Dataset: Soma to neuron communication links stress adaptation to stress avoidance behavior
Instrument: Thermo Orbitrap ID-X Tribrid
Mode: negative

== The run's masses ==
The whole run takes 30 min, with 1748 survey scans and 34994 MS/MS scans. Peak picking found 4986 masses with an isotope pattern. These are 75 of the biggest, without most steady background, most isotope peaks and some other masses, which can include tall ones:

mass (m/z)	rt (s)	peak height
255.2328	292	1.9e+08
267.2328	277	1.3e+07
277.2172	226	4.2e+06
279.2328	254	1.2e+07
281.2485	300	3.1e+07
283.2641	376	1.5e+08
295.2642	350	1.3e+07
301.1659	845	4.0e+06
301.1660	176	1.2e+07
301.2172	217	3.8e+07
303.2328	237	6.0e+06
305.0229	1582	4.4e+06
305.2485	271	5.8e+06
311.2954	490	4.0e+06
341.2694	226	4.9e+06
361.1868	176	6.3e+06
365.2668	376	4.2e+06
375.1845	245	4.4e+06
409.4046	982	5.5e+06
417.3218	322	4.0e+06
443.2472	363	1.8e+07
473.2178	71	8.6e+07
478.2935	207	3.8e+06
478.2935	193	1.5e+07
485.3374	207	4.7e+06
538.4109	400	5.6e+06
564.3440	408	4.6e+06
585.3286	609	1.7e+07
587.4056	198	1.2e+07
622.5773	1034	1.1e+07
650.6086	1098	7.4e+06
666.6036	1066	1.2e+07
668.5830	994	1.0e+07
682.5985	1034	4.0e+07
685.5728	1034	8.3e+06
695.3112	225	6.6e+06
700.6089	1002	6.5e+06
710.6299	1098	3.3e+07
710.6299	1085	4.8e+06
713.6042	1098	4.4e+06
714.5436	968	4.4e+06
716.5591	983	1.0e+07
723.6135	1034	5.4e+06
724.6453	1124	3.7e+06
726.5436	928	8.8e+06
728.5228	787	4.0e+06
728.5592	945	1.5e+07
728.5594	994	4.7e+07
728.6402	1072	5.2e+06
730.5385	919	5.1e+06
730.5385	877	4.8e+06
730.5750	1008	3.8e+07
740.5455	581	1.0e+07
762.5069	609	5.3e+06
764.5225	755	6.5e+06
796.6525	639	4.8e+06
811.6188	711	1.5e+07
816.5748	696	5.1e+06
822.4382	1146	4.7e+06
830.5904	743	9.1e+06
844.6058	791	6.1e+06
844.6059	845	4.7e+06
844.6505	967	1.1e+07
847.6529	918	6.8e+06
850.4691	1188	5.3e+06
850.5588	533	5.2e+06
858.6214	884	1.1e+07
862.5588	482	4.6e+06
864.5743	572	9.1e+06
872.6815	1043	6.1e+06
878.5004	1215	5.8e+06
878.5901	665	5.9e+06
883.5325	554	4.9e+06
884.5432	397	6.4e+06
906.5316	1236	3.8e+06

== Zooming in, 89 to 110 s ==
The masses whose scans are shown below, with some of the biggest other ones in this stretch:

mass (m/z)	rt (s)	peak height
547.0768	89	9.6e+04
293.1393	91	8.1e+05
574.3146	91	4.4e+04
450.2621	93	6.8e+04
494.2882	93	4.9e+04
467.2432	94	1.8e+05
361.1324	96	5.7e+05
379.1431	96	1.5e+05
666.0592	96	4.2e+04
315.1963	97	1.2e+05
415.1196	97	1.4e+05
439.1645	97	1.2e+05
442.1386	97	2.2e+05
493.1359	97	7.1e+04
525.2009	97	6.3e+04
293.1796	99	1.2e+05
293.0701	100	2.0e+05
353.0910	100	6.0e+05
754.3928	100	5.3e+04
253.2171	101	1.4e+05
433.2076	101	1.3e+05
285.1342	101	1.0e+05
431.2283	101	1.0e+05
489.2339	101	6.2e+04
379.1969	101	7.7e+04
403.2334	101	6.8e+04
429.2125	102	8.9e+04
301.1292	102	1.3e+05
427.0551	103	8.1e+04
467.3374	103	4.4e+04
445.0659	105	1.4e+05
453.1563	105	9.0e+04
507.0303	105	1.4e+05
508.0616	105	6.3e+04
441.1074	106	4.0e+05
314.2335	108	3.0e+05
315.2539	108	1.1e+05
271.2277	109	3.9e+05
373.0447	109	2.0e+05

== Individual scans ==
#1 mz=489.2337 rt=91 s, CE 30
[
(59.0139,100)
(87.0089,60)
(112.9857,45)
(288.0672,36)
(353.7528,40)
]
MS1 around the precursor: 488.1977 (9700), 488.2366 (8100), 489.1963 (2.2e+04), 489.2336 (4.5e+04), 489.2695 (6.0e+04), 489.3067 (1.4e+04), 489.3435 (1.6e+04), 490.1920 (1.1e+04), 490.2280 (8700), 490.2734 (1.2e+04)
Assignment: Best ion formula, uncertain: C23H37O11-. This ion alone may not settle the call. The spectrum may be mixed.
Fragment ions: m/z 87.0089 C3H3O3- | m/z 59.0139 C2H3O2-

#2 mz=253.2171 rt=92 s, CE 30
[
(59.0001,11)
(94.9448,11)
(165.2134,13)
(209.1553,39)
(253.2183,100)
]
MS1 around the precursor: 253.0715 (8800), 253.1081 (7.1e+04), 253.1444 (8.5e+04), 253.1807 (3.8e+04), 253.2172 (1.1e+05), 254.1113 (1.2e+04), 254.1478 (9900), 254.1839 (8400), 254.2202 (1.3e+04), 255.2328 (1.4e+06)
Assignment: Ion formula C16H29O2-; adduct and structure open.
Fragment ions: m/z 253.2183 precursor | m/z 209.1553 C13H21O2- loss of C3H8

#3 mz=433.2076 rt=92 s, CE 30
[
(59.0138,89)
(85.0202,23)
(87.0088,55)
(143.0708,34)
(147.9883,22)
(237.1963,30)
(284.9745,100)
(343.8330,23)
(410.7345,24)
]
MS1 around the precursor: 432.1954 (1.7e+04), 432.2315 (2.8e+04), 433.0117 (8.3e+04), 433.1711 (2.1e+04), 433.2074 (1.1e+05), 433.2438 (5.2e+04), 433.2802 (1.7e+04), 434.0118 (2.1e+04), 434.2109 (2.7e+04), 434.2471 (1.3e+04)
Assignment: Best ion formula, uncertain: C20H33O10-. A better scan would help confirm this. Much of the strong signal is not assigned to this ion. The spectrum may be mixed.

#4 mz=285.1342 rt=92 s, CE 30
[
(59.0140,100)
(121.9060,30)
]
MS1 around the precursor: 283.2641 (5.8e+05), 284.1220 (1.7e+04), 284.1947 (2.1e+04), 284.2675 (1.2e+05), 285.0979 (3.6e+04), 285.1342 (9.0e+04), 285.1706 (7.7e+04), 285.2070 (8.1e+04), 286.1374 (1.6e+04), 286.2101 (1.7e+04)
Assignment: Best ion formula, uncertain: C14H21O6-. A better scan would help confirm this. The spectrum may be mixed.
Fragment ions: m/z 59.0140 C2H3O2-

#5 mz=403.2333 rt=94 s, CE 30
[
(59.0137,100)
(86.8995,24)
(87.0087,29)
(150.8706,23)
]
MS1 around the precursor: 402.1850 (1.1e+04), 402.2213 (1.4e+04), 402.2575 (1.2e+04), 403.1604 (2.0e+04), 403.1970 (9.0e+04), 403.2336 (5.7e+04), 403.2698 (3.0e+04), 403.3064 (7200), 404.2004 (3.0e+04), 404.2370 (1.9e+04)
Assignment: Ion formula C20H35O8-; adduct and structure open.
Fragment ions: m/z 87.0087 C3H3O3- | m/z 59.0137 C2H3O2-

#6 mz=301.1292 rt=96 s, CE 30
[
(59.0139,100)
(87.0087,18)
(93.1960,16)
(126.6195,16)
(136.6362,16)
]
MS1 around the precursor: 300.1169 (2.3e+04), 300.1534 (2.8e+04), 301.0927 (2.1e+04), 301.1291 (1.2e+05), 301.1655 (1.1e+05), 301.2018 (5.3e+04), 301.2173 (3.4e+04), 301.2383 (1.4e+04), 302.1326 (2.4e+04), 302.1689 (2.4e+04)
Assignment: Ion formula C14H21O7-; adduct and structure open. The spectrum may be mixed.
Fragment ions: m/z 87.0087 C3H3O3- | m/z 59.0139 C2H3O2-

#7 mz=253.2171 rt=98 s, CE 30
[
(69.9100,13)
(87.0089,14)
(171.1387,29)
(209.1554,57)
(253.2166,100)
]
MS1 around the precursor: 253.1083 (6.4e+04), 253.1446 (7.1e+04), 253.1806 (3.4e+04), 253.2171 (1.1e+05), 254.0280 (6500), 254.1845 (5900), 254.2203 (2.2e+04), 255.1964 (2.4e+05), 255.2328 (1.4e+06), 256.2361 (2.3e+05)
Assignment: Likely formula C16H30O2 ([M-H]-, ion C16H29O2-). The spectrum may be mixed.
Fragment ions: m/z 253.2166 precursor | m/z 209.1554 C13H21O2- loss of C3H8 | m/z 171.1387 C10H19O2- loss of C6H10

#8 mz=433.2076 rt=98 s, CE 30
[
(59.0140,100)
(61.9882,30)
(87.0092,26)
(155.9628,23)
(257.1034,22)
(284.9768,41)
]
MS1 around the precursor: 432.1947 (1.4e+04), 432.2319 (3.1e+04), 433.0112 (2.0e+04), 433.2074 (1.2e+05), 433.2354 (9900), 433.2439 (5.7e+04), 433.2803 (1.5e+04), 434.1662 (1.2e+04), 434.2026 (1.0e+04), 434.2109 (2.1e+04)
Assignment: Best ion formula, uncertain: C20H33O10-. A better scan would help confirm this. The spectrum may be mixed.
Fragment ions: m/z 257.1034 C12H17O6- | m/z 87.0092 C3H3O3- | m/z 59.0140 C2H3O2-

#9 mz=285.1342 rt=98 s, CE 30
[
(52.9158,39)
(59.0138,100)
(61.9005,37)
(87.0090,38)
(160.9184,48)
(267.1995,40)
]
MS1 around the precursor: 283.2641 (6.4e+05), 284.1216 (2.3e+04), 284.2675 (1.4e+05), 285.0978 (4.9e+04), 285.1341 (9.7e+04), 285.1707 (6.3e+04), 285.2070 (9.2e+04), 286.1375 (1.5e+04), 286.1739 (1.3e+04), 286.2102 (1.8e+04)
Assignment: Ion formula C14H21O6-; adduct and structure open. A better scan would help confirm this. The spectrum may be mixed.

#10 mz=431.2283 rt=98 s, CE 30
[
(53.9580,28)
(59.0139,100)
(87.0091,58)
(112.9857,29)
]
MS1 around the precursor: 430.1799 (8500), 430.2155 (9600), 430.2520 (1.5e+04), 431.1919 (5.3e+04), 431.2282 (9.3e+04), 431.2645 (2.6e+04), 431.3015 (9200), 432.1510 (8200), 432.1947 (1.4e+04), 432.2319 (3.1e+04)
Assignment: Best ion formula, uncertain: C21H35O9-. A better scan would help confirm this. The spectrum may be mixed.
Fragment ions: m/z 87.0091 C3H3O3- | m/z 59.0139 C2H3O2-

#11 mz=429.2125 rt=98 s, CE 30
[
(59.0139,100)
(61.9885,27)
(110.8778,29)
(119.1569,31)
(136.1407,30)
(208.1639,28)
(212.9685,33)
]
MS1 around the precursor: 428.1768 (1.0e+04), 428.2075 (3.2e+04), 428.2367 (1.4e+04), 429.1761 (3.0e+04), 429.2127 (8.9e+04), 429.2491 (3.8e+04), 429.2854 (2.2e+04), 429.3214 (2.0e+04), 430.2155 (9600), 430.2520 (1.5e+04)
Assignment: Best ion formula, uncertain: C21H33O9-. A better scan would help confirm this. Much of the strong signal is not assigned to this ion. The spectrum may be mixed.

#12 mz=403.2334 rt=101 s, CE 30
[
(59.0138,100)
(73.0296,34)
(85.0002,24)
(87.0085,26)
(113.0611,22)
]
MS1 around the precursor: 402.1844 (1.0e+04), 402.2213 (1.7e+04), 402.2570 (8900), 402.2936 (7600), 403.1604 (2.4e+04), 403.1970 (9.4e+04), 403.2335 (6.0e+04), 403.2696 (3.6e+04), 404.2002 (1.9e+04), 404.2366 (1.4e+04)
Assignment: Ion formula C20H35O8-; adduct and structure open.
Fragment ions: m/z 113.0611 C6H9O2- | m/z 87.0085 C3H3O3- | m/z 73.0296 C3H5O2- | m/z 59.0138 C2H3O2-

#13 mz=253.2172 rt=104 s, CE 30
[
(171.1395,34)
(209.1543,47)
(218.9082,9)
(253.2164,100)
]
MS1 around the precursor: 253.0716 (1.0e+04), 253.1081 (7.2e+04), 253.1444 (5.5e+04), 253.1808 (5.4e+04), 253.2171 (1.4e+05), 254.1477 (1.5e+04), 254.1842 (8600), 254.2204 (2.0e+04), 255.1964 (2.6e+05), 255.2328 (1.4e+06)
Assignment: Ion formula C16H29O2-; adduct and structure open.
Fragment ions: m/z 253.2164 precursor | m/z 209.1543 C13H21O2- loss of C3H8 | m/z 171.1395 C10H19O2- loss of C6H10

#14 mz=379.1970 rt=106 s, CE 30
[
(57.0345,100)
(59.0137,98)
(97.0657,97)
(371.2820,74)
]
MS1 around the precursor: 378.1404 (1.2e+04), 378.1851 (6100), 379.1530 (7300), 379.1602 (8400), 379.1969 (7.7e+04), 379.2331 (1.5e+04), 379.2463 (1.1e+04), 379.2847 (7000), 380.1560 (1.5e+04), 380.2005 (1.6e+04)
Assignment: Ion formula C17H31O9-; adduct and structure open. This ion alone may not settle the call.
Fragment ions: m/z 97.0657 C6H9O- | m/z 59.0137 C2H3O2- | m/z 57.0345 C3H5O-

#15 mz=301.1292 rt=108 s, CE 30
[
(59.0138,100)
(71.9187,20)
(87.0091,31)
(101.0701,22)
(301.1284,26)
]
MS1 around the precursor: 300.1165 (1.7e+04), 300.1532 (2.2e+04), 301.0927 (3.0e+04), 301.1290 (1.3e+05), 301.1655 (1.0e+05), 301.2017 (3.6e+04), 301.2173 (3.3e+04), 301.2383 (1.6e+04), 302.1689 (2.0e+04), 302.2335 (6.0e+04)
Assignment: Ion formula C14H21O7-; adduct and structure open. A better scan would help confirm this. The spectrum may be mixed.
Fragment ions: m/z 301.1284 precursor | m/z 87.0091 C3H3O3- | m/z 59.0138 C2H3O2-

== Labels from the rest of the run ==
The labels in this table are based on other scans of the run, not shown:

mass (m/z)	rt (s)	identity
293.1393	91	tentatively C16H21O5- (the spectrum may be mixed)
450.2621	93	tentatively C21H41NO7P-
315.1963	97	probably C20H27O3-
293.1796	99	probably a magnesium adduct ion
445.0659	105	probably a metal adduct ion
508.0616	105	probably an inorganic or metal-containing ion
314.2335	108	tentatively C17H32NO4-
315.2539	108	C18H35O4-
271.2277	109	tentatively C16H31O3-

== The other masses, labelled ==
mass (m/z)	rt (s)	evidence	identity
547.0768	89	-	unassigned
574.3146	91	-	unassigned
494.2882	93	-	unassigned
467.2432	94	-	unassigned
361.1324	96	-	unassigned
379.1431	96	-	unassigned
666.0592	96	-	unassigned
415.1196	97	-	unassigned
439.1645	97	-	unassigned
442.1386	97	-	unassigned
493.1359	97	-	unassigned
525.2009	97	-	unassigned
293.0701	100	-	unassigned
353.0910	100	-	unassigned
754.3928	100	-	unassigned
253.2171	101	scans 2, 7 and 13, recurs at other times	probably C16H30O2 [M-H]- (the spectrum may be mixed) (perhaps background, or a peak's tail)
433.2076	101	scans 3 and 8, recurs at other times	tentatively C20H33O10- (the spectrum may be mixed) (perhaps background, or a peak's tail)
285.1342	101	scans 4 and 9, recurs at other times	tentatively C14H21O6- (the spectrum may be mixed) (perhaps background, or a peak's tail)
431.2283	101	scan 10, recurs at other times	tentatively C21H35O9- (the spectrum may be mixed) (perhaps background, or a peak's tail)
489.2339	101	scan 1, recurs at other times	tentatively C23H37O11- (the spectrum may be mixed) (perhaps background, or a peak's tail)
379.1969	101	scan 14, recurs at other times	probably C17H31O9- (perhaps background, or a peak's tail)
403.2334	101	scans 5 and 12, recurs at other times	C20H35O8- (perhaps background, or a peak's tail)
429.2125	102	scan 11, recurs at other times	tentatively C21H33O9- (the spectrum may be mixed) (perhaps background, or a peak's tail)
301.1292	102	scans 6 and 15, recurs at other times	C14H21O7- (the spectrum may be mixed) (perhaps background, or a peak's tail)
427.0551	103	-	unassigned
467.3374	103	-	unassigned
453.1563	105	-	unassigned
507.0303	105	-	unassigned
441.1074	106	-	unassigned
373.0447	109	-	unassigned